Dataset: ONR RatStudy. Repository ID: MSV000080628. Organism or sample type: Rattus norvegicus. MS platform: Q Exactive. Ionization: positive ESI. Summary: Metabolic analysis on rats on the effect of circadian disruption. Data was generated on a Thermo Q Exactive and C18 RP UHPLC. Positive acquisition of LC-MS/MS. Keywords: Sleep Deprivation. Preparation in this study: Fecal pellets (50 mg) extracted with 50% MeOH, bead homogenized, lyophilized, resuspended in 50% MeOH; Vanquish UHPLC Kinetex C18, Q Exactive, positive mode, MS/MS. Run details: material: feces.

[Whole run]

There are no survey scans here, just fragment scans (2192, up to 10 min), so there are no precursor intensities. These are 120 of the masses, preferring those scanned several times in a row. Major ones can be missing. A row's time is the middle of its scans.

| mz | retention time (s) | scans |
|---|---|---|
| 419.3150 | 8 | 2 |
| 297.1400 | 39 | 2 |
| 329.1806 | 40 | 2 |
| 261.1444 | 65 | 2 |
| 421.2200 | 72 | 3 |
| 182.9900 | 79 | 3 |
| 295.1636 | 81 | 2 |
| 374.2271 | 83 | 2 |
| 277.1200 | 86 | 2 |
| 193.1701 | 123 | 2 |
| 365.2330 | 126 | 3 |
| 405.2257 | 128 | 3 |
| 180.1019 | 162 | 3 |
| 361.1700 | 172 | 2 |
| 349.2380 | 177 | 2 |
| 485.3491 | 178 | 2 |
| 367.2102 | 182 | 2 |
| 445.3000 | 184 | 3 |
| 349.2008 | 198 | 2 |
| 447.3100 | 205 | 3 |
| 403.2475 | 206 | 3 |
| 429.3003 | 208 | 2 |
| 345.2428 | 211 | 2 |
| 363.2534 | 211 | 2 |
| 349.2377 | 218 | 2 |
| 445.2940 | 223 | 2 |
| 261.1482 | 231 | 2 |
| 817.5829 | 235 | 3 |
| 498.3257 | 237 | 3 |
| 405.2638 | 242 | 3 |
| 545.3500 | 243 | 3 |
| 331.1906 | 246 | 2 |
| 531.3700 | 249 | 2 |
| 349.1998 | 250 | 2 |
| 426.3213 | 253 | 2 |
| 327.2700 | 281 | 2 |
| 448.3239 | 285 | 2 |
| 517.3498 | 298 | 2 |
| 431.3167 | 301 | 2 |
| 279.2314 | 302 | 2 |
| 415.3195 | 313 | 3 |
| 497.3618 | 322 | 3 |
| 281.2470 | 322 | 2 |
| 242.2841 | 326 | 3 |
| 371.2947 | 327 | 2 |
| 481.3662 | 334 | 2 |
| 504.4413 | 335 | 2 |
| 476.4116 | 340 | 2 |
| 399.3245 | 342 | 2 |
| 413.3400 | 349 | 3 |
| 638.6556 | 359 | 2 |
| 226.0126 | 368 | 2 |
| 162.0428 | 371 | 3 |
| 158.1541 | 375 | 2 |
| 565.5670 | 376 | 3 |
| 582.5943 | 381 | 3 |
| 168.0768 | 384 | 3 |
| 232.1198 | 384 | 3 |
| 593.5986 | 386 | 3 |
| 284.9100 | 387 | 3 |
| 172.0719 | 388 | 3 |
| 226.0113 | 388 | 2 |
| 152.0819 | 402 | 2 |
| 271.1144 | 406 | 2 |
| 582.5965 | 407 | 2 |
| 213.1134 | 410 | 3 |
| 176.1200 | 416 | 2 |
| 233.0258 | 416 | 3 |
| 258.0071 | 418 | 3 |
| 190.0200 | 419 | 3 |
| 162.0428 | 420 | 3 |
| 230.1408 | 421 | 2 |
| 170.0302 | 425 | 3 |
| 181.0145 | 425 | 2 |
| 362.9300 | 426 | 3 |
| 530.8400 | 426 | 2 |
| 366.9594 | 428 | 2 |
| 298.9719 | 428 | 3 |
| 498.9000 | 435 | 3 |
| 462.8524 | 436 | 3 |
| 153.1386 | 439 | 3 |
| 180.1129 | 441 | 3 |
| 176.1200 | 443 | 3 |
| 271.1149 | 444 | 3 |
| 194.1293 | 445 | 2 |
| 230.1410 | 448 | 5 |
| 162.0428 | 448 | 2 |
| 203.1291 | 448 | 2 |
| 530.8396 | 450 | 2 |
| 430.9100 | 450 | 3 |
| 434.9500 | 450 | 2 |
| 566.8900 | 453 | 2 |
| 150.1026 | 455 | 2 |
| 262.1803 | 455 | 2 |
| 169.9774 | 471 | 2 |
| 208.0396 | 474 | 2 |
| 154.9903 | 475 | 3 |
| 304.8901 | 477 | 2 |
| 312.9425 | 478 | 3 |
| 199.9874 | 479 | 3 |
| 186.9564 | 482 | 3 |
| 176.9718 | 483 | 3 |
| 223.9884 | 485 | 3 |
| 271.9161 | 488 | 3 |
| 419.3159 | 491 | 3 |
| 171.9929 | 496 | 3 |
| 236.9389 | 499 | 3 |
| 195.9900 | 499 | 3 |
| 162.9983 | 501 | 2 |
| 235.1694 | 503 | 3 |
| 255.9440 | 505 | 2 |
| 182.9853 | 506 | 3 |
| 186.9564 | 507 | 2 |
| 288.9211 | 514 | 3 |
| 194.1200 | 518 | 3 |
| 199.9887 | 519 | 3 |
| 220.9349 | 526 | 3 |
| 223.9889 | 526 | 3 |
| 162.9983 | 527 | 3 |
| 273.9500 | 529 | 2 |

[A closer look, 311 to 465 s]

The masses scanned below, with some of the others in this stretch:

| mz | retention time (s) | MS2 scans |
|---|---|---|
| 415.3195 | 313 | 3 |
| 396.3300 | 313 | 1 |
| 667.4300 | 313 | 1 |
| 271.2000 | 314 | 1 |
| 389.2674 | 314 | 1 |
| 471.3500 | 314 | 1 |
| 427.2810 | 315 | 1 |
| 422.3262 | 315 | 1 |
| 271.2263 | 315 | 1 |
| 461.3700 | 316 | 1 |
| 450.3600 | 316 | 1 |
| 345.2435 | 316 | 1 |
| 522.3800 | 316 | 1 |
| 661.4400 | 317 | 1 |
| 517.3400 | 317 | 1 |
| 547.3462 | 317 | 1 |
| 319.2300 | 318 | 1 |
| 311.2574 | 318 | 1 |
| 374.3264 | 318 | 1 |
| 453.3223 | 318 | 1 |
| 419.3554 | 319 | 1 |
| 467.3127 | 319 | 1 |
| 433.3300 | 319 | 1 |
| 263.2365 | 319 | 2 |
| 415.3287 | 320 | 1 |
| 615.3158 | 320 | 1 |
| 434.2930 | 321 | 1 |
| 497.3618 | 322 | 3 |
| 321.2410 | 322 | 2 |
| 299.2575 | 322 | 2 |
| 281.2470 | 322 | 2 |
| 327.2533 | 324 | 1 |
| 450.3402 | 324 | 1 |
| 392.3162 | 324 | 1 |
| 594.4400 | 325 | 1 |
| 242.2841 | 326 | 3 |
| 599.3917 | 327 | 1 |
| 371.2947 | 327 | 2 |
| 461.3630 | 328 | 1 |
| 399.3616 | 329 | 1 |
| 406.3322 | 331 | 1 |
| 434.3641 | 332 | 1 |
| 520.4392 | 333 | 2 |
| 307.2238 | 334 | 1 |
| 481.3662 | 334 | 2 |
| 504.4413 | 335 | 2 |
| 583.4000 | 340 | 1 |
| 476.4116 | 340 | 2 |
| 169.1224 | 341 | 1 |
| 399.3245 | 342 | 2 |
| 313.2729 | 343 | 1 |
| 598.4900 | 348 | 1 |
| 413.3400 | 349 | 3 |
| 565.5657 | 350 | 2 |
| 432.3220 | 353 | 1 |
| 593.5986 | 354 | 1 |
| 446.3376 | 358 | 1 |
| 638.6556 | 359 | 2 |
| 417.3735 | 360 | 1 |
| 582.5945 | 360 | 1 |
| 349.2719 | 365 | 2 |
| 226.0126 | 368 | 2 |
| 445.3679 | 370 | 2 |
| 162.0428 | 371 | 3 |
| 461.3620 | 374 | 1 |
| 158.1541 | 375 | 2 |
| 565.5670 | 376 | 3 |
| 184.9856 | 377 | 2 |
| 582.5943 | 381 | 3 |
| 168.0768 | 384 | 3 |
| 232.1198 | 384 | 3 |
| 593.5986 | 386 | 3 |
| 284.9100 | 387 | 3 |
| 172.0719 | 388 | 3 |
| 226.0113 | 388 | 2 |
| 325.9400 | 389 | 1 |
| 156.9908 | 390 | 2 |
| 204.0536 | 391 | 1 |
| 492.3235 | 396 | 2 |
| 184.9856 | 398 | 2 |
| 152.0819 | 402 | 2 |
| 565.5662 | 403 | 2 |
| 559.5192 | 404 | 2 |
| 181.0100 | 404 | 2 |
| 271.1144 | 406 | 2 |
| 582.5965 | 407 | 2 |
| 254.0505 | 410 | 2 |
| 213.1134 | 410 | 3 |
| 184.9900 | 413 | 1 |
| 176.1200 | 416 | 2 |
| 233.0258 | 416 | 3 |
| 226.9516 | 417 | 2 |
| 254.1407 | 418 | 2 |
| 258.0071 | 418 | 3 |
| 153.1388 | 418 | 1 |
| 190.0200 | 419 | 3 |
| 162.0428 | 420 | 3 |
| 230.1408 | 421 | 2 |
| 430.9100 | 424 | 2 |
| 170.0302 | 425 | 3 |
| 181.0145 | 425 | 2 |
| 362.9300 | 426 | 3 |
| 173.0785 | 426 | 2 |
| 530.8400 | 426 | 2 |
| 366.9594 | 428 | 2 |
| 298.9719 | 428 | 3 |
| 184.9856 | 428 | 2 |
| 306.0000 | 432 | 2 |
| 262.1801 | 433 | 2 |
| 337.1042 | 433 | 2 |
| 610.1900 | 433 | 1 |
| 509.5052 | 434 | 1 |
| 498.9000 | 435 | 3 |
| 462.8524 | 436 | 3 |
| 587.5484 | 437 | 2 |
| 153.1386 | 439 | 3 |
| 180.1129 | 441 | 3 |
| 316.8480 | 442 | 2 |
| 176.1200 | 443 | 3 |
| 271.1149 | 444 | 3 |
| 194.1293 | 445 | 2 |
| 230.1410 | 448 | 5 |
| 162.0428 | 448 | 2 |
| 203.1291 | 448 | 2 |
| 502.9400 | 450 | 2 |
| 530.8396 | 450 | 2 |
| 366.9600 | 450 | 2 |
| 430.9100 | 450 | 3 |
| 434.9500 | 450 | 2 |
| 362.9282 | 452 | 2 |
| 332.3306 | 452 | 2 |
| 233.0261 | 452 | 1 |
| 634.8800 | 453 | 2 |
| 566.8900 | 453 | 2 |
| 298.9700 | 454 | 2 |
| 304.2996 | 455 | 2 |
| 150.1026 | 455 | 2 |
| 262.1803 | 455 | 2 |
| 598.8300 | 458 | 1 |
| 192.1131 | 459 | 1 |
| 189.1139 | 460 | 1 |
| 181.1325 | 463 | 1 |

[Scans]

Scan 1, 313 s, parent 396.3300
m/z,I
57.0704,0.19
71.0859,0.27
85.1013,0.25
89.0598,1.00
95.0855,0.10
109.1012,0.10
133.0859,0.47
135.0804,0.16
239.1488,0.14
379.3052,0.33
C20H46NO6+; most likely C20H42O6 as [M+NH4]+. No structure assigned. Estimated probability 0.95.
Chance of each structure for C20H42O6 [M+NH4]+:
2-[2-[2-[2-(2-decoxyethoxy)ethoxy]ethoxy]ethoxy]ethanol, CCCCCCCCCCOCCOCCOCCOCCOCCO 0.52
CCCCC(C)CCCCOCCOCCOCCOCCOCCO 0.06
CCCCCCC(C)CCOCCOCCOCCOCCOCCO 0.05
CC(C)CCCCCCCOCCOCCOCCOCCOCCO 0.04
CCCCCC(C)CCCOCCOCCOCCOCCOCCO 0.04
not listed 0.29
Peak formulas, by exact mass:
379.3052 = C20H43O6+ (NH3 lost)
239.1488 = C10H23O6+
135.0804 = C9H11O+
133.0859 = C6H13O3+
109.1012 = C8H13+
95.0855 = C7H11+
89.0598 = C4H9O2+
85.1013 = C6H13+
71.0859 = C5H11+
57.0704 = C4H9+

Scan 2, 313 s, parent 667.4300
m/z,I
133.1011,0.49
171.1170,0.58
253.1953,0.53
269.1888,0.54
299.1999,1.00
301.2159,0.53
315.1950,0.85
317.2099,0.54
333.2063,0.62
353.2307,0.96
Fragments with one fitting formula: 171.1170 C13H15+, 133.1011 C10H13+. No confident formula. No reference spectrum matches.

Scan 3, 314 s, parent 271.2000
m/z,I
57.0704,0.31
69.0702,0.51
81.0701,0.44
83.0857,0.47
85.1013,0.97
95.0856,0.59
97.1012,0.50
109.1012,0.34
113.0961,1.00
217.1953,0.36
Fragments with one fitting formula: 109.1012 C8H13+, 97.1012 C7H13+, 95.0856 C7H11+, 85.1013 C6H13+, 83.0857 C6H11+, 81.0701 C6H9+, 69.0702 C5H9+, 57.0704 C4H9+. Tentative formulas, best first: C14H27N2O3+, score 0.12. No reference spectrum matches.

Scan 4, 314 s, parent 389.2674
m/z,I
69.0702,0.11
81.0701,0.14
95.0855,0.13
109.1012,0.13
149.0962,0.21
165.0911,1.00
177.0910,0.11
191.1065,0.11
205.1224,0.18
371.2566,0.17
C24H37O4+; most likely C24H36O4 as [M+H]+. No structure assigned. Estimated probability 0.88.
Chance of each structure for C24H36O4 [M+H]+:
CC(=CCCC(C)CCCC1(C)CCc2c(C)c(O)c(C)c(C)c2O1)C(=O)O (in silico) 0.15
not listed 0.85
Peak formulas, by exact mass:
371.2566 = C24H35O3+ (H2O lost)
205.1224 = C13H17O2+
191.1065 = C12H15O2+
177.0910 = C11H13O2+
165.0911 = C10H13O2+
149.0962 = C10H13O+
109.1012 = C8H13+
95.0855 = C7H11+
81.0701 = C6H9+
69.0702 = C5H9+

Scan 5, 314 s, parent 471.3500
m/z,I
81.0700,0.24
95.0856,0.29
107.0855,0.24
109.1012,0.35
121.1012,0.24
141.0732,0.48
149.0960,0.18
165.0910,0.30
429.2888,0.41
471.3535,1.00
Fragments with one fitting formula: 121.1012 C9H13+, 109.1012 C8H13+, 107.0855 C8H11+, 95.0856 C7H11+, 81.0700 C6H9+. No confident formula. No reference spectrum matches.

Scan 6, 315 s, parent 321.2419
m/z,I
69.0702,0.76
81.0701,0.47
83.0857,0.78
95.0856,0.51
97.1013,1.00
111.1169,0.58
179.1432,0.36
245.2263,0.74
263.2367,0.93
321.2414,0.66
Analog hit: bempedoic acid | CC(C)(CCCCCC(O)CCCCCC(C)(C)C(=O)O)C(=O)O | [M+H-2H2O]+ | delta +12.0000 | +C. That gives C20H33O3+. Treat the relationship as a lead only.
Peak formulas, by exact mass:
321.2414 = C20H33O3+ precursor
263.2367 = C18H31O+ (C2H2O2 lost)
245.2263 = C18H29+ (C2H4O3 lost)
111.1169 = C8H15+
97.1013 = C7H13+
95.0856 = C7H11+
83.0857 = C6H11+
81.0701 = C6H9+
69.0702 = C5H9+

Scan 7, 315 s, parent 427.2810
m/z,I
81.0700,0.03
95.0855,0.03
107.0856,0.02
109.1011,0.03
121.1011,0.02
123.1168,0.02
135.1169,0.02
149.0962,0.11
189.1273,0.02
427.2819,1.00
C25H40NaO4+; most likely C25H40O4 as [M+Na]+. No structure assigned. Estimated probability 0.78.
Peak formulas, by exact mass:
427.2819 = C25H40NaO4+ precursor
189.1273 = C13H17O+
149.0962 = C10H13O+
135.1169 = C10H15+
123.1168 = C9H15+
121.1011 = C9H13+
109.1011 = C8H13+
107.0856 = C8H11+
95.0855 = C7H11+
81.0700 = C6H9+

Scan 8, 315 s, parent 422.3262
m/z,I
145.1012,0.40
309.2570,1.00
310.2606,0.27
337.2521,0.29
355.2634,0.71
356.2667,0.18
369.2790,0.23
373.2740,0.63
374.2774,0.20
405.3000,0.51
Comes out with scan 7, and together they fit one molecule, C25H40O4, as [M+Na]+ there and [M+NH4]+ here. [M+NH4]+ of C25H40O4: methyl (3alpha)-3-hydroxy-12-oxocholan-24-oate, COC(=O)CCC(C)C1CCC2C3CCC4CC(O)CCC4(C)C3CC(=O)C12C, or an isomer much like it. Estimated probability 0.91.
Chance of each structure for C25H40O4 [M+NH4]+:
methyl (3alpha)-3-hydroxy-12-oxocholan-24-oate, COC(=O)CCC(C)C1CCC2C3CCC4CC(O)CCC4(C)C3CC(=O)C12C 0.36
COC1CCC2(C)C(CCC3C2CC(=O)C2(C)C(C(C)CCC(=O)O)CCC32)C1 0.09
COC(=O)CCC(C)C1CCC2C3CCC4CCCCC4(C)C3C(O)C(=O)C12C 0.03
not listed 0.52
Peak formulas, by exact mass:
405.3000 = C25H41O4+ (NH3 lost)
373.2740 = C24H37O3+
369.2790 = C25H37O2+ (2 H2O + NH3 lost)
355.2634 = C24H35O2+
337.2521 = C24H33O+
309.2570 = C23H33+
145.1012 = C11H13+

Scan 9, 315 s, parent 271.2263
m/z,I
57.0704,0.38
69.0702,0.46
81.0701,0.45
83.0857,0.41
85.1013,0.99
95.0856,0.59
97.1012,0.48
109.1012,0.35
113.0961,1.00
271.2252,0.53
Level 3: related to the [M+H-H2O]+ ion of 9,10-Dihydroxystearic acid, CCCCCCCCC(O)C(O)CCCCCCCC(=O)O, with -C2H4 (-28.0313 Da). That gives C16H31O3+. Treat the relationship as a lead only.
Peak formulas, by exact mass:
271.2252 = C16H31O3+ precursor
113.0961 = C7H13O+
109.1012 = C8H13+
97.1012 = C7H13+
95.0856 = C7H11+
85.1013 = C6H13+
83.0857 = C6H11+
81.0701 = C6H9+
69.0702 = C5H9+
57.0704 = C4H9+

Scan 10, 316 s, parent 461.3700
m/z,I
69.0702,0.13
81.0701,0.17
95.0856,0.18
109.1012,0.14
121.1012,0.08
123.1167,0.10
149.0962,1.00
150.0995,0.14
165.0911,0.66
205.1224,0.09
Fragments with one fitting formula: 123.1167 C9H15+, 121.1012 C9H13+, 109.1012 C8H13+, 95.0856 C7H11+, 81.0701 C6H9+, 69.0702 C5H9+. No confident formula. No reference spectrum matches.

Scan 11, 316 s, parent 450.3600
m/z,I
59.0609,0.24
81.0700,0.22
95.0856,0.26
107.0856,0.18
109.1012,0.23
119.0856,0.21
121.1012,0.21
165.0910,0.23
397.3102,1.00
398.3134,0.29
C27H48NO4+; most likely C27H44O4 as [M+NH4]+. No structure assigned. Estimated probability 0.85. Likely class: Steroids and steroid derivatives.
Chance of each structure for C27H44O4 [M+NH4]+:
3beta,7alpha-Dihydroxy-5-cholestenoate, CC(CCCC(C)C1CCC2C3C(O)C=C4CC(O)CCC4(C)C3CCC12C)C(=O)O 0.17
CC(CCCC(C)C1CCC2C3=CCC4CC(O)CCC4(C)C3CC(O)C21C)C(=O)O (in silico) 0.03
not listed 0.80
Peak formulas, by exact mass:
397.3102 = C27H41O2+ (2 H2O + NH3 lost)
165.0910 = C10H13O2+
121.1012 = C9H13+
119.0856 = C9H11+
109.1012 = C8H13+
107.0856 = C8H11+
95.0856 = C7H11+
81.0700 = C6H9+

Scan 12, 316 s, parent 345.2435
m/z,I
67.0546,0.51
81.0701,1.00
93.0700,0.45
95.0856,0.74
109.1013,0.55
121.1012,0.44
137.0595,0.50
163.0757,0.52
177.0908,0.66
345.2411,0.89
Best ion formula, uncertain: C22H33O3+. Estimated probability 0.53.
Peak formulas, by exact mass:
345.2411 = C22H33O3+ precursor
177.0908 = C11H13O2+
163.0757 = C10H11O2+
137.0595 = C8H9O2+
121.1012 = C9H13+
109.1013 = C8H13+
95.0856 = C7H11+
93.0700 = C7H9+
81.0701 = C6H9+
67.0546 = C5H7+

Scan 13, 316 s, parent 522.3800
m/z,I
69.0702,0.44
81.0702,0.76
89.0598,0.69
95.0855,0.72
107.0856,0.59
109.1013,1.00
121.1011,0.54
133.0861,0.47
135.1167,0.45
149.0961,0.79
Best ion formula, uncertain: C30H52NO6+. Estimated probability 0.84.
Peak formulas, by exact mass:
149.0961 = C10H13O+
135.1167 = C10H15+
121.1011 = C9H13+
109.1013 = C8H13+
107.0856 = C8H11+
95.0855 = C7H11+
81.0702 = C6H9+
69.0702 = C5H9+

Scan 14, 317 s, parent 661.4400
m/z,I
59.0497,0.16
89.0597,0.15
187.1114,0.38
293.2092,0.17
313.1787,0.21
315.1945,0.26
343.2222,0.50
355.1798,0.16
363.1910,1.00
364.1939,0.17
Fragments with one fitting formula: 89.0597 C4H9O2+, 59.0497 C3H7O+. No confident formula. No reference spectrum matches.

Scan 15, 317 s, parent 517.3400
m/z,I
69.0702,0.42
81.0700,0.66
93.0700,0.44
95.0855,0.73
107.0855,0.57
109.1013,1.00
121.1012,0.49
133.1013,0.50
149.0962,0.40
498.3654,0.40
Fragments with one fitting formula: 133.1013 C10H13+, 121.1012 C9H13+, 109.1013 C8H13+, 107.0855 C8H11+, 95.0855 C7H11+, 93.0700 C7H9+, 81.0700 C6H9+, 69.0702 C5H9+. No confident formula. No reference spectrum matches.

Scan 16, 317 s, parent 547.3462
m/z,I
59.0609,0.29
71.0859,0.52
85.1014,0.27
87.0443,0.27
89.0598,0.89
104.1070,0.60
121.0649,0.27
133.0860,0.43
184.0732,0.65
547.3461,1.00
Fragments with one fitting formula: 104.1070 C5H14NO+, 89.0598 C4H9O2+, 87.0443 C4H7O2+, 85.1014 C6H13+, 71.0859 C5H11+, 59.0609 C2H7N2+. No confident formula. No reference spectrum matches.

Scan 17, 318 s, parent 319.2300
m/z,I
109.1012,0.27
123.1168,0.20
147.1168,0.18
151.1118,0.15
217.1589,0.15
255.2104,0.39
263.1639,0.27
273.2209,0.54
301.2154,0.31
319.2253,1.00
Fragments with one fitting formula: 109.1012 C8H13+. No confident formula. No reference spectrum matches.

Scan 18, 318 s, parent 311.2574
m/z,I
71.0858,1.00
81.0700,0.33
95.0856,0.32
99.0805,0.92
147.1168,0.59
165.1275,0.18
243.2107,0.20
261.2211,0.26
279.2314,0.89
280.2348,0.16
Tentatively the lipid FA 18:2;O methyl ester (C19H34O3, [M+H]+). Estimated probability 0.64.
Peak formulas, by exact mass:
279.2314 = C18H31O2+ (CH4O lost)
261.2211 = C18H29O+
243.2107 = C18H27+
165.1275 = C11H17O+
147.1168 = C11H15+
99.0805 = C6H11O+
95.0856 = C7H11+
81.0700 = C6H9+
71.0858 = C5H11+

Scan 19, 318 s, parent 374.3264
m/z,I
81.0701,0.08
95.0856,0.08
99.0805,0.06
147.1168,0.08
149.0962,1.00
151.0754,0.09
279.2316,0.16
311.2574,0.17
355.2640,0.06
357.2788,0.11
C21H44NO4+; most likely C21H40O4 as [M+NH4]+. No structure assigned. This scan alone may not settle the call. Estimated probability 0.71.
Peak formulas, by exact mass:
311.2574 = C19H35O3+
279.2316 = C18H31O2+
151.0754 = C9H11O2+
149.0962 = C10H13O+
147.1168 = C11H15+
99.0805 = C6H11O+
95.0856 = C7H11+
81.0701 = C6H9+

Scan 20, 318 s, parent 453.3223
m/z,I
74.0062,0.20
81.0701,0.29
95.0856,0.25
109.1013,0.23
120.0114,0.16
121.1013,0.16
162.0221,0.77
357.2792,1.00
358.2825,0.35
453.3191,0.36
Best ion formula, uncertain: C24H46NaO6+. This scan alone may not settle the call. Estimated probability 0.68.
Peak formulas, by exact mass:
453.3191 = C24H46NaO6+ precursor
357.2792 = C24H37O2+
121.1013 = C9H13+
109.1013 = C8H13+
95.0856 = C7H11+
81.0701 = C6H9+

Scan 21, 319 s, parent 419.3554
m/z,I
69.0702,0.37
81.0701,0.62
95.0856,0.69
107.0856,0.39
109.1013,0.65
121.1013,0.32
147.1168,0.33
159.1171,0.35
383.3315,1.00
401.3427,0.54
Composition C27H47O3+; not identified further. Estimated probability 1.00. Likely class: Steroids and steroid derivatives.
Peak formulas, by exact mass:
401.3427 = C27H45O2+ (H2O lost)
383.3315 = C27H43O+ (2 H2O lost)
159.1171 = C12H15+
147.1168 = C11H15+
121.1013 = C9H13+
109.1013 = C8H13+
107.0856 = C8H11+
95.0856 = C7H11+
81.0701 = C6H9+
69.0702 = C5H9+

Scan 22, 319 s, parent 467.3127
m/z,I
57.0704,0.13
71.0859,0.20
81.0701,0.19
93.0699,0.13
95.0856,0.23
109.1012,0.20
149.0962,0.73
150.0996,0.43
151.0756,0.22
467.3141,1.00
Best ion formula, uncertain: C28H44NaO4+. This ion alone may not settle the call. Estimated probability 0.68.
Peak formulas, by exact mass:
467.3141 = C28H44NaO4+ precursor
151.0756 = C9H11O2+
149.0962 = C10H13O+
109.1012 = C8H13+
95.0856 = C7H11+
93.0699 = C7H9+
81.0701 = C6H9+
71.0859 = C5H11+
57.0704 = C4H9+

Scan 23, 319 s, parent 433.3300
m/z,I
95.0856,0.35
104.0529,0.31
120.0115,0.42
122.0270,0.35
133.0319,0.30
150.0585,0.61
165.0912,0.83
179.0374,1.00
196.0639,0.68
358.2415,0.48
Composition C27H45O4+; not identified further. This scan alone may not settle the call. Much of the strong signal is not assigned to this ion.

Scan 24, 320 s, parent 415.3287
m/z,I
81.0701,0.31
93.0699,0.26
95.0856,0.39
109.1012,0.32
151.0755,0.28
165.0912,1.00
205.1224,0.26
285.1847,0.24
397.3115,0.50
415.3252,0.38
Fragments with one fitting formula: 109.1012 C8H13+, 95.0856 C7H11+, 93.0699 C7H9+, 81.0701 C6H9+. No confident formula. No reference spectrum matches.

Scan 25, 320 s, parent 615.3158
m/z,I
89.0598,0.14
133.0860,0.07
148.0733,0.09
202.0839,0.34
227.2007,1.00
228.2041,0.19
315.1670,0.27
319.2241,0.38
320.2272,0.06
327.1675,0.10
C33H44N4NaO6+; most likely C33H44N4O6 as [M+Na]+. No structure assigned. Estimated probability 0.72.
Peak formulas, by exact mass:
227.2007 = C14H27O2+
202.0839 = C10H13NNaO2+
148.0733 = C7H11NNaO+

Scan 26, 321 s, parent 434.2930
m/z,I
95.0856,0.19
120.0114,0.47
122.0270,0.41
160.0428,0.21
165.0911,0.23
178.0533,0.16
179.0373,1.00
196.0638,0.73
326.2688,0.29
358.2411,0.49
C22H44NO5S+; most likely C22H43NO5S as [M+H]+. No structure assigned. Estimated probability 0.98. Likely class: Carboxylic acids and derivatives.
Chance of each structure for C22H43NO5S [M+H]+:
CCCCCCCCCCCCCCCC(=O)NC(CSCC(O)CO)C(=O)O 0.50
CCCCCCCCCCCCCCCC(=O)NC(CSC(CO)CO)C(=O)O 0.09
not listed 0.41
Peak formulas, by exact mass:
358.2411 = C19H36NO3S+ (C3H8O2 lost)
326.2688 = C19H36NO3+
196.0638 = C6H14NO4S+
179.0373 = C6H11O4S+
178.0533 = C6H12NO3S+
165.0911 = C10H13O2+
160.0428 = C6H10NO2S+
122.0270 = C3H8NO2S+
120.0114 = C3H6NO2S+
95.0856 = C7H11+

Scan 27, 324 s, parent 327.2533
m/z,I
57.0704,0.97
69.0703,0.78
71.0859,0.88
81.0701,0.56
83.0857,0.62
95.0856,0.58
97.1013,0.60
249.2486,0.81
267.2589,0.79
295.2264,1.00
Best ion formula, uncertain: C19H35O4+. Estimated probability 0.83.
Peak formulas, by exact mass:
295.2264 = C18H31O3+ (CH4O lost)
97.1013 = C7H13+
95.0856 = C7H11+
83.0857 = C6H11+
81.0701 = C6H9+
71.0859 = C5H11+
69.0703 = C5H9+
57.0704 = C4H9+

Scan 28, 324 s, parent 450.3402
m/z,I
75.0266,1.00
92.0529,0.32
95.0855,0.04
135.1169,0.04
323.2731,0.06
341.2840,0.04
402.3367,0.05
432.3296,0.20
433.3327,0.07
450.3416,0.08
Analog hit: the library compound | CSCCCNC(=O)CCC(C)C1CCC2C3CCC4CC(O)CCC4(C)C3CCC12C | [M+H]+ | delta -14.0157 | -CH2. Ion C27H48NO2S+, neutral C27H47NO2S. The scaffold is a hypothesis.
Peak formulas, by exact mass:
450.3416 = C27H48NO2S+ precursor
402.3367 = C26H44NO2+ (CH4S lost)
341.2840 = C24H37O+
323.2731 = C24H35+
135.1169 = C10H15+
95.0855 = C7H11+
92.0529 = C3H10NS+
75.0266 = C3H7S+

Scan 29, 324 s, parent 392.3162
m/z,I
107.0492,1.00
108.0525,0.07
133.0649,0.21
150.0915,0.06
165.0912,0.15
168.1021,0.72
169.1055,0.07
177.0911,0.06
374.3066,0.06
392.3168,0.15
C24H42NO3+; most likely C24H41NO3 as [M+H]+. No structure assigned. Estimated probability 0.97.
Chance of each structure for C24H41NO3 [M+H]+:
CCCCCCCCCCCCCCC(=O)NC(CO)Cc1ccc(O)cc1 (in silico) 0.16
not listed 0.84
Peak formulas, by exact mass:
392.3168 = C24H42NO3+ precursor
374.3066 = C24H40NO2+ (H2O lost)
177.0911 = C11H13O2+
168.1021 = C9H14NO2+
165.0912 = C10H13O2+
150.0915 = C9H12NO+
133.0649 = C9H9O+
107.0492 = C7H7O+

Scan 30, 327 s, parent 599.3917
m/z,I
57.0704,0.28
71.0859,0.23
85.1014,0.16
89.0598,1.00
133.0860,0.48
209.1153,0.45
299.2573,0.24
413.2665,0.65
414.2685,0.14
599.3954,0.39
C34H56NaO7+; most likely C34H56O7 as [M+Na]+. No structure assigned. Estimated probability 0.92.
Peak formulas, by exact mass:
599.3954 = C34H56NaO7+ precursor
299.2573 = C18H35O3+
209.1153 = C10H18NaO3+
85.1014 = C6H13+
71.0859 = C5H11+
57.0704 = C4H9+

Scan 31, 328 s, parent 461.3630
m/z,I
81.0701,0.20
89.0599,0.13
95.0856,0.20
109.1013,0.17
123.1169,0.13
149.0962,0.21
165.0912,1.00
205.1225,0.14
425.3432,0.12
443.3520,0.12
Composition C29H49O4+; not identified further. Estimated probability 1.00.
Peak formulas, by exact mass:
443.3520 = C29H47O3+ (H2O lost)
425.3432 = C29H45O2+ (2 H2O lost)
205.1225 = C13H17O2+
165.0912 = C10H13O2+
149.0962 = C10H13O+
123.1169 = C9H15+
109.1013 = C8H13+
95.0856 = C7H11+
81.0701 = C6H9+

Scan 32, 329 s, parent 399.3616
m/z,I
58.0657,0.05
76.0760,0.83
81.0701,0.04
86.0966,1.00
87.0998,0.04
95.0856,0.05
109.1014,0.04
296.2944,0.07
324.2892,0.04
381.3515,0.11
C23H47N2O3+; most likely C23H46N2O3 as [M+H]+. No structure assigned. Estimated probability 0.96. Likely class: Carboxylic acids and derivatives.
Peak formulas, by exact mass:
324.2892 = C20H38NO2+ (C3H9NO lost)
296.2944 = C19H38NO+
109.1014 = C8H13+
95.0856 = C7H11+
86.0966 = C5H12N+
76.0760 = C3H10NO+
58.0657 = C3H8N+

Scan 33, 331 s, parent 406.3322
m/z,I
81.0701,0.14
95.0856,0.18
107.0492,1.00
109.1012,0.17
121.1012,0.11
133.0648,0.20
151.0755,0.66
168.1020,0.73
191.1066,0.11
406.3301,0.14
Formula C25H43NO3 ([M+H]+), rings plus double bonds: 5. No structure assigned.
Peak formulas, by exact mass:
406.3301 = C25H44NO3+ precursor
191.1066 = C12H15O2+
168.1020 = C9H14NO2+
151.0755 = C9H11O2+
133.0648 = C9H9O+
121.1012 = C9H13+
109.1012 = C8H13+
107.0492 = C7H7O+
95.0856 = C7H11+
81.0701 = C6H9+

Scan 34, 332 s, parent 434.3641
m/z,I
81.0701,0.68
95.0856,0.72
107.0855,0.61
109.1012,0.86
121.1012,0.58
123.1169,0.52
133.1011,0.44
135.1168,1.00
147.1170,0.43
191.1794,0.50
C27H48NO3+; most likely C27H44O3 as [M+NH4]+. No structure assigned. Estimated probability 0.94.
Chance of each structure for C27H44O3 [M+NH4]+:
Calcitriol, C=C1C(=CC=C2CCCC3(C)C2CCC3C(C)CCCC(C)(C)O)CC(O)CC1O 0.11
3-Epicabraleahydroxylactone, CC1(C2CCC3(C)C2CCC2C4(C)CCC(O)C(C)(C)C4CCC23C)CCC(=O)O1 0.07
Secalciferol, C=C1CCC(O)CC1=CC=C1CCCC2(C)C1CCC2C(C)CCC(O)C(C)(C)O 0.06
CC(CCC(=O)C(C)(C)OO)C1CCC2C3CC=C4CCCCC4(C)C3CCC12C 0.03
CC1(C2CCC3(C)C4CCC5C(C)(C)C(O)CCC5(C)C4CCC23C)CCC(=O)O1 0.03
not listed 0.70
Peak formulas, by exact mass:
191.1794 = C14H23+
147.1170 = C11H15+
135.1168 = C10H15+
133.1011 = C10H13+
123.1169 = C9H15+
121.1012 = C9H13+
109.1012 = C8H13+
107.0855 = C8H11+
95.0856 = C7H11+
81.0701 = C6H9+

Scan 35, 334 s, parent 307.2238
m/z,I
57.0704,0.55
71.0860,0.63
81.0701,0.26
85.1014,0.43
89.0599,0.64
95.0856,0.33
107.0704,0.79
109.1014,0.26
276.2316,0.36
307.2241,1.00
Composition C17H32NaO3+; not identified further. This ion alone may not settle the call. Estimated probability 0.95.
Peak formulas, by exact mass:
307.2241 = C17H32NaO3+ precursor
109.1014 = C8H13+
107.0704 = C4H11O3+
95.0856 = C7H11+
85.1014 = C6H13+
81.0701 = C6H9+
71.0860 = C5H11+
57.0704 = C4H9+

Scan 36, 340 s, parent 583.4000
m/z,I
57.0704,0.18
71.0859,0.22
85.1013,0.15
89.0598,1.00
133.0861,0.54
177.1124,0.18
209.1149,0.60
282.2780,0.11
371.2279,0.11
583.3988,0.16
Fragments with one fitting formula: 89.0598 C4H9O2+, 85.1013 C6H13+, 71.0859 C5H11+, 57.0704 C4H9+. No confident formula. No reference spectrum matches.

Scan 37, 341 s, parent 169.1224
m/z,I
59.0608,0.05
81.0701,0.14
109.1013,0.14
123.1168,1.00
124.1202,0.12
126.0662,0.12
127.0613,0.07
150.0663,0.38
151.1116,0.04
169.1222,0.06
C10H17O2+; most likely C10H16O2 as [M+H]+. No structure assigned. Estimated probability 0.92.
Chance of each structure for C10H16O2 [M+H]+:
Geranic acid, CC(C)=CCCC(C)=CC(=O)O 0.36
CC1COC(=O)C2C(C)CCC12 0.11
Chrysanthemic acid, CC(C)=CC1C(C(=O)O)C1(C)C 0.08
2-tert-butyl-4-methyl-2,3-dihydropyran-6-one, CC1=CC(=O)OC(C(C)(C)C)C1 0.04
6,6-dimethyl-3-propan-2-ylideneoxan-2-one, CC(C)=C1CCC(C)(C)OC1=O 0.03
not listed 0.38
Peak formulas, by exact mass:
169.1222 = C10H17O2+ precursor
151.1116 = C10H15O+ (H2O lost)
123.1168 = C9H15+ (CH2O2 lost)
109.1013 = C8H13+ (C2H4O2 lost)
81.0701 = C6H9+ (C4H8O2 lost)

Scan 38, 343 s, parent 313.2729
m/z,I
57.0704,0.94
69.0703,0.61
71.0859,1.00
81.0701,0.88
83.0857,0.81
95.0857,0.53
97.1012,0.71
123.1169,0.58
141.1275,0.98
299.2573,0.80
Composition C19H37O3+; not identified further. Estimated probability 1.00.
Peak formulas, by exact mass:
299.2573 = C18H35O3+ (CH2 lost)
141.1275 = C9H17O+
123.1169 = C9H15+
97.1012 = C7H13+
95.0857 = C7H11+
83.0857 = C6H11+
81.0701 = C6H9+
71.0859 = C5H11+
69.0703 = C5H9+
57.0704 = C4H9+

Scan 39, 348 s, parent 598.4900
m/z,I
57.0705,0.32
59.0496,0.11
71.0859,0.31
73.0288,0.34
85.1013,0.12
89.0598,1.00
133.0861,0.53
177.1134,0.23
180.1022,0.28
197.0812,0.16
Composition C31H68NO9+; not identified further. Estimated probability 1.00.
Peak formulas, by exact mass:
197.0812 = C10H13O4+
180.1022 = C10H14NO2+
85.1013 = C6H13+
73.0288 = C3H5O2+
71.0859 = C5H11+
59.0496 = C3H7O+
57.0705 = C4H9+

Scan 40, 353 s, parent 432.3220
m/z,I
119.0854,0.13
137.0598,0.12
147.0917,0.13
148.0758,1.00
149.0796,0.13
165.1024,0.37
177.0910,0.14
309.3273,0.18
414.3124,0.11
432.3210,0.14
C25H42N3O3+ fits the precursor's mass; [M+H]+ of C25H41N3O3. Structure not assigned.
Peak formulas, by exact mass:
432.3210 = C25H42N3O3+ precursor
414.3124 = C25H40N3O2+ (H2O lost)
177.0910 = C11H13O2+
165.1024 = C9H13N2O+
148.0758 = C9H10NO+
147.0917 = C9H11N2+
137.0598 = C8H9O2+
119.0854 = C9H11+

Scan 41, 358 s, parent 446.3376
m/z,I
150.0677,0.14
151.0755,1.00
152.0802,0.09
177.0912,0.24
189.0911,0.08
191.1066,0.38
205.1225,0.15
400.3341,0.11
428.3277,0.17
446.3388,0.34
C26H44N3O3+ fits the precursor's mass; [M+H]+ of C26H43N3O3. Structure not assigned.
Peak formulas, by exact mass:
446.3388 = C26H44N3O3+ precursor
428.3277 = C26H42N3O2+ (H2O lost)
400.3341 = C25H42N3O+ (CH2O2 lost)
205.1225 = C13H17O2+
191.1066 = C12H15O2+
189.0911 = C12H13O2+
177.0912 = C11H13O2+
151.0755 = C9H11O2+
150.0677 = C9H10O2+•

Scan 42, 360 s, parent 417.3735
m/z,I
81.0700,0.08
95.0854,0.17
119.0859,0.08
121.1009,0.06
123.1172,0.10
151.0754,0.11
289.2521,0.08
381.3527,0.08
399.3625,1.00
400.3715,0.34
C28H49O2+; most likely C28H48O2 as [M+H]+. No structure assigned. Estimated probability 0.87.
Chance of each structure for C28H48O2 [M+H]+:
CC(C)CCCC(C)C1CC(C)(O)C2C3=CCC4CC(O)CCC4(C)C3CCC12C 0.11
CC(C)CCCC(C)C1CC(O)C2(C)C3=CCC4CC(O)CCC4(C)C3CCC12C 0.05
CC(C)CCCC(C)C1CCC2C3C(CCC12C)C1(C)CCC(O)CC1=CC3(C)O 0.03
not listed 0.81
Peak formulas, by exact mass:
400.3715 = C28H48O+•
399.3625 = C28H47O+ (H2O lost)
381.3527 = C28H45+ (2 H2O lost)
289.2521 = C20H33O+
151.0754 = C9H11O2+
123.1172 = C9H15+
121.1009 = C9H13+
119.0859 = C9H11+
95.0854 = C7H11+
81.0700 = C6H9+

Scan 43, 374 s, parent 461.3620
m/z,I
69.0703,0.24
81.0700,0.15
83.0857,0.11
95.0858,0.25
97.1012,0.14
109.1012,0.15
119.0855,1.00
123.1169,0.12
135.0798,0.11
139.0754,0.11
Composition C29H49O4+; not identified further. Estimated probability 0.93.
Peak formulas, by exact mass:
139.0754 = C8H11O2+
135.0798 = C9H11O+
123.1169 = C9H15+
119.0855 = C9H11+
109.1012 = C8H13+
97.1012 = C7H13+
95.0858 = C7H11+
83.0857 = C6H11+
81.0700 = C6H9+
69.0703 = C5H9+

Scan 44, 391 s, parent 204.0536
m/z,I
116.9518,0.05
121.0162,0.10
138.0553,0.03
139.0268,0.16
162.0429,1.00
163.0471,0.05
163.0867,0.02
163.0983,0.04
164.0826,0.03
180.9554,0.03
C8H11KN3O+; most likely C8H11N3O as [M+K]+. No structure assigned. This ion alone may not settle the call. Estimated probability 0.92.
Peak formulas, by exact mass:
162.0429 = C6H9KN3+ (C2H2O lost)
139.0268 = C4H8KN2O+ (C4H3N lost)
121.0162 = C4H6KN2+ (C4H5NO lost)

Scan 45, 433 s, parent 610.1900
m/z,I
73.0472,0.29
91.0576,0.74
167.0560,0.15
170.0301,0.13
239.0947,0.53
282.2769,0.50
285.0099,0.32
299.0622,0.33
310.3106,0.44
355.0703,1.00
Reads as siloxane background ion. Estimated probability 0.95.

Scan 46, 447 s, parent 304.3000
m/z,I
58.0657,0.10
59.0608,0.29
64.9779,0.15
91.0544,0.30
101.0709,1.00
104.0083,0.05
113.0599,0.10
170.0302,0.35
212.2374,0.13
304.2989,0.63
[M]+ of C21H38N: Benzododecinium, CCCCCCCCCCCC[N+](C)(C)Cc1ccccc1, or an isomer much like it. Much of the strong signal is not assigned to this ion.

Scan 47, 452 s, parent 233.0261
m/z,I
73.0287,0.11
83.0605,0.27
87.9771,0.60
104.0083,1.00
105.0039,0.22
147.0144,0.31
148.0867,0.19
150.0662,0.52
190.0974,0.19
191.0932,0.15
Fragments with one fitting formula: 73.0287 C3H5O2+. No confident formula. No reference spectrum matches.

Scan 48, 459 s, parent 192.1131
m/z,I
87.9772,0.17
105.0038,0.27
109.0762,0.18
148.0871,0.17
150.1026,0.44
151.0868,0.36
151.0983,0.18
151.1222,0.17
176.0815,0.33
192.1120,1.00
Best ion formula, uncertain: C10H14N3O+. Estimated probability 0.81.
Peak formulas, by exact mass:
192.1120 = C10H14N3O+ precursor
176.0815 = C9H10N3O+ (CH4 lost)
151.0983 = C9H13NO+•
151.0868 = C8H11N2O+ (C2H3N lost)
150.1026 = C8H12N3+ (C2H2O lost)
148.0871 = C8H10N3+ (C2H4O lost)
109.0762 = C6H9N2+ (C4H5NO lost)

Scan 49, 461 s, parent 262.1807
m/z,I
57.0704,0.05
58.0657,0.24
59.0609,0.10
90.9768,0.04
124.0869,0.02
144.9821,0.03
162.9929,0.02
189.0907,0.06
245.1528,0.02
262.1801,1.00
Composition C16H24NO2+; not identified further. Estimated probability 1.00.
Peak formulas, by exact mass:
262.1801 = C16H24NO2+ precursor
245.1528 = C16H21O2+ (NH3 lost)
189.0907 = C12H13O2+ (C4H11N lost)
58.0657 = C3H8N+
57.0704 = C4H9+

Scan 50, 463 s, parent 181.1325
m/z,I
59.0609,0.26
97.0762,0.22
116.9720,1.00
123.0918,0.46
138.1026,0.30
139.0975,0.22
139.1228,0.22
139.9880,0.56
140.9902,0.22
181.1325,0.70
Best ion formula, uncertain: C10H17N2O+. This spectrum alone may not be enough to confirm it.

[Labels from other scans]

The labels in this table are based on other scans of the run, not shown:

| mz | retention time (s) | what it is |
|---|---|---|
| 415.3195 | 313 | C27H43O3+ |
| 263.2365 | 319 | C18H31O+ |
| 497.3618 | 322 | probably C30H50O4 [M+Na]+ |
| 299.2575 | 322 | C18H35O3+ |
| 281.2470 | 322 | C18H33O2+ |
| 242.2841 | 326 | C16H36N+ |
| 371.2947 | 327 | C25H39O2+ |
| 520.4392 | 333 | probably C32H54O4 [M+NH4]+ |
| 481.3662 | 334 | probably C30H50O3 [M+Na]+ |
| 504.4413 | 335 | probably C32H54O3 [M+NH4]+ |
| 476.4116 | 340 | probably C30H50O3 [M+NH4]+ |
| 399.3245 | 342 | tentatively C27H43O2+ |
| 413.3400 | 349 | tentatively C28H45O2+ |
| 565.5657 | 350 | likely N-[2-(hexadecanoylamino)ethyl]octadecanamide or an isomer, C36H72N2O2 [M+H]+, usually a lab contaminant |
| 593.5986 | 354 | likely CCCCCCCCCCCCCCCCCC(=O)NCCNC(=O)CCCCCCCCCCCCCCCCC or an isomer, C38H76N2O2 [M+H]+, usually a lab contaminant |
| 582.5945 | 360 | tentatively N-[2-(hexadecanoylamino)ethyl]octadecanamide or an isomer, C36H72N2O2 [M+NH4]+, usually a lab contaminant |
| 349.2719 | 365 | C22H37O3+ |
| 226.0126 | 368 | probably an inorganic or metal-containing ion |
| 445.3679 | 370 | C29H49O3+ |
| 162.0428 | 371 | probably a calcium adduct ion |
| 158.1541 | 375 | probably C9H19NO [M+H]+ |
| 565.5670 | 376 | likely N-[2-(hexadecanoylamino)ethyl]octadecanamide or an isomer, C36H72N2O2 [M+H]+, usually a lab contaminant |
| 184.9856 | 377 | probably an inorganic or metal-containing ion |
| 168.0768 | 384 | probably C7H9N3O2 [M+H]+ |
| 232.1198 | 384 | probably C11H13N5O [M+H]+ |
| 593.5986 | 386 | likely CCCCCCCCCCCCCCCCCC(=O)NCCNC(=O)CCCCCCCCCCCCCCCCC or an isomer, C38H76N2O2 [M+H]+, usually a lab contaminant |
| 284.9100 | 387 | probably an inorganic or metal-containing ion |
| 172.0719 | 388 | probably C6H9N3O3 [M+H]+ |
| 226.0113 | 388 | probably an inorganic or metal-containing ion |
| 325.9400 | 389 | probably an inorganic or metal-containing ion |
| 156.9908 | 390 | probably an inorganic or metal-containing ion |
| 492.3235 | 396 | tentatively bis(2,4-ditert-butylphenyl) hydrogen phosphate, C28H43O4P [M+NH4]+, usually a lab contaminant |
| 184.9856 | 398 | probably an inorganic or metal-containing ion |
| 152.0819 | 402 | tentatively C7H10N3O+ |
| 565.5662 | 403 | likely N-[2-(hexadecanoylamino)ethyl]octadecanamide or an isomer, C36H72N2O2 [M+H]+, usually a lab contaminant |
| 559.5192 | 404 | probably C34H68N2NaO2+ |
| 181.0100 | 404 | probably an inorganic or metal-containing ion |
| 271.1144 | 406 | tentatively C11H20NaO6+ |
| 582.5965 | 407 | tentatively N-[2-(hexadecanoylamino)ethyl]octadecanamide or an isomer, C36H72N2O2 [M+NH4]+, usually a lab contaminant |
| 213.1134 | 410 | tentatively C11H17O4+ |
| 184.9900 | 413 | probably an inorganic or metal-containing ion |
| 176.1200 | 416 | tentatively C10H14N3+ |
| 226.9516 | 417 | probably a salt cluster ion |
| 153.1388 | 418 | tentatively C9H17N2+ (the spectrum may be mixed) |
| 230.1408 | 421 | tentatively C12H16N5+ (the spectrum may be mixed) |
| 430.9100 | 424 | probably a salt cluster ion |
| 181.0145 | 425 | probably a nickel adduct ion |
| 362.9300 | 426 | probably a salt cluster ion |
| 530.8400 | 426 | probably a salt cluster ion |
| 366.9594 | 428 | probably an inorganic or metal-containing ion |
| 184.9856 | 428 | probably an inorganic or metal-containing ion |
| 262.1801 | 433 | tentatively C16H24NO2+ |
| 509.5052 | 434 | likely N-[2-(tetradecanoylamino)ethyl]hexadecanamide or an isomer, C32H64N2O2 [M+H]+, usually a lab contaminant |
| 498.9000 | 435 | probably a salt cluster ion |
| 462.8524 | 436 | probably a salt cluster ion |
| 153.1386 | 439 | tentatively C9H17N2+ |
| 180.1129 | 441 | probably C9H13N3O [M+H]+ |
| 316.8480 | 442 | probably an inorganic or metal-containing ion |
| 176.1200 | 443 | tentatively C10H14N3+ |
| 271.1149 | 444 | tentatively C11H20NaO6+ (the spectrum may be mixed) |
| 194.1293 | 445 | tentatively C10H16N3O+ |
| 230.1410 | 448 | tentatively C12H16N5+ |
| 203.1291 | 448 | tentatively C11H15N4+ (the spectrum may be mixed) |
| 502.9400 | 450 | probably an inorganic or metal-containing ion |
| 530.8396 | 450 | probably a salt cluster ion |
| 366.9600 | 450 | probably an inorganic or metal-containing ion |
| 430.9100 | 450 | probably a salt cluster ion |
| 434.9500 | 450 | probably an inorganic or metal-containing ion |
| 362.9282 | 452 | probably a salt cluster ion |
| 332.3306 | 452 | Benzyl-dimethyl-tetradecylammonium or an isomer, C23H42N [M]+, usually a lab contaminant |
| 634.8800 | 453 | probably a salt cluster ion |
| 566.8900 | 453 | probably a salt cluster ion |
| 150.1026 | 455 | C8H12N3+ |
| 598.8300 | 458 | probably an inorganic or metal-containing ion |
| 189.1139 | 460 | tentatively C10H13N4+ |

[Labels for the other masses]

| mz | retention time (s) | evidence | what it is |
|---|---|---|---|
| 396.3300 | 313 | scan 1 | probably C20H42O6 [M+NH4]+ |
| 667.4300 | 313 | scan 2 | unlabelled |
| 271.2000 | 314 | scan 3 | unlabelled |
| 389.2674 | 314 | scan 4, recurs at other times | probably C24H36O4 [M+H]+ (perhaps background, or a peak's tail) |
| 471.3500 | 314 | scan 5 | unlabelled |
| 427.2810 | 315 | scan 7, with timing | probably [M+Na]+ of the molecule that gives 422.3262 (C25H40O4) |
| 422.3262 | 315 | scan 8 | methyl (3alpha)-3-hydroxy-12-oxocholan-24-oate or an isomer, C25H40O4 [M+NH4]+ |
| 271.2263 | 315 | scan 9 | C16H31O3+ |
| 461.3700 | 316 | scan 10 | unlabelled |
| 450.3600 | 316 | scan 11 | probably C27H44O4 [M+NH4]+ |
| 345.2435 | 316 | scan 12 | tentatively C22H33O3+ |
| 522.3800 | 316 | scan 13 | tentatively C30H52NO6+ |
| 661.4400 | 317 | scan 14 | unlabelled |
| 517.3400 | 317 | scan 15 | unlabelled |
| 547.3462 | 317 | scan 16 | unlabelled |
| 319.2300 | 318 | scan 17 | unlabelled |
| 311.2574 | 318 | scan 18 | tentatively FA 18:2;O methyl ester, C19H34O3 [M+H]+ |
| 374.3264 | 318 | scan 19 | probably C21H40O4 [M+NH4]+ |
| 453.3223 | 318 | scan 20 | tentatively C24H46NaO6+ |
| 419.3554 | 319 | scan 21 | C27H47O3+ |
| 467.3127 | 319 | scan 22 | tentatively C28H44NaO4+ |
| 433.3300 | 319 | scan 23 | probably C27H45O4+ (the spectrum may be mixed) |
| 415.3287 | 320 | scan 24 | unlabelled |
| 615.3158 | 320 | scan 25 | probably C33H44N4O6 [M+Na]+ |
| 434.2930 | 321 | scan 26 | probably C22H43NO5S [M+H]+ |
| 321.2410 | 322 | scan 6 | C20H33O3+ |
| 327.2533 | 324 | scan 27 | tentatively C19H35O4+ |
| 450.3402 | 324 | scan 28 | probably C27H47NO2S [M+H]+ |
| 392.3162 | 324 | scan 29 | probably C24H41NO3 [M+H]+ |
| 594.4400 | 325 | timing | probably [M+NH4]+ of the molecule that gives 599.3917 (C34H56O7) |
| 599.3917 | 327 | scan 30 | probably C34H56O7 [M+Na]+ |
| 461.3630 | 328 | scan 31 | C29H49O4+ |
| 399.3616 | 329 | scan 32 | probably C23H46N2O3 [M+H]+ |
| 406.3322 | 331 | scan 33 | probably C25H43NO3 [M+H]+ |
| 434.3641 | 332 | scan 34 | probably C27H44O3 [M+NH4]+ |
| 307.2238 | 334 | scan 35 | probably C17H32NaO3+ |
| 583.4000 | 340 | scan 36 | unlabelled |
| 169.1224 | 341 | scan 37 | probably C10H16O2 [M+H]+ |
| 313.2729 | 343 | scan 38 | C19H37O3+ |
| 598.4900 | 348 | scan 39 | C31H68NO9+ |
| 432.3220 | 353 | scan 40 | probably C25H41N3O3 [M+H]+ |
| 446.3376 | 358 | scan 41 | probably C26H43N3O3 [M+H]+ |
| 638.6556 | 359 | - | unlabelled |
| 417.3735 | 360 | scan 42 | probably C28H48O2 [M+H]+ |
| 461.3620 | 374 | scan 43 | C29H49O4+ |
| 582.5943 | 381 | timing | probably [M+NH4]+ of the molecule that gives 565.5670 (likely N-[2-(hexadecanoylamino)ethyl]octadecanamide or an isomer), usually a lab contaminant |
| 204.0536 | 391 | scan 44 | probably C8H11N3O [M+K]+ |
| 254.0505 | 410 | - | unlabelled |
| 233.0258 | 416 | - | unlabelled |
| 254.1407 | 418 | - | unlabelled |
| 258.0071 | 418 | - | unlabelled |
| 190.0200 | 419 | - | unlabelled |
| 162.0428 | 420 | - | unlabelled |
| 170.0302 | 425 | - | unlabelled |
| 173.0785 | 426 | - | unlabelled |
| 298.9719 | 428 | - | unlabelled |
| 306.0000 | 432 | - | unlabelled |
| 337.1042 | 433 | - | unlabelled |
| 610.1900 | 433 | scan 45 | probably a siloxane background ion |
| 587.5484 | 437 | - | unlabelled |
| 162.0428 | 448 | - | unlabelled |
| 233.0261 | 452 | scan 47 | unlabelled |
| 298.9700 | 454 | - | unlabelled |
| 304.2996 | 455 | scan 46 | likely Benzododecinium or an isomer, C21H38N [M]+ (the spectrum may be mixed), usually a lab contaminant |
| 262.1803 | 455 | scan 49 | C16H24NO2+ |
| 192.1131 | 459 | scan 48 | tentatively C10H14N3O+ |
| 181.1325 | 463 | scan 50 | tentatively C10H17N2O+ |

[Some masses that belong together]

- At 315 s, 2 masses probably come from one molecule, methyl (3alpha)-3-hydroxy-12-oxocholan-24-oate or an isomer (C25H40O4): 422.3262 [M+NH4]+ and 427.2810 [M+Na]+.
- At 327 s, 2 masses probably come from one molecule, C34H56O7: 599.3917 [M+Na]+ and 594.4400 [M+NH4]+.
- At 376 s, 2 masses probably come from one molecule, likely N-[2-(hexadecanoylamino)ethyl]octadecanamide or an isomer (C36H72N2O2), usually a lab contaminant: 565.5670 [M+H]+ and 582.5943 [M+NH4]+.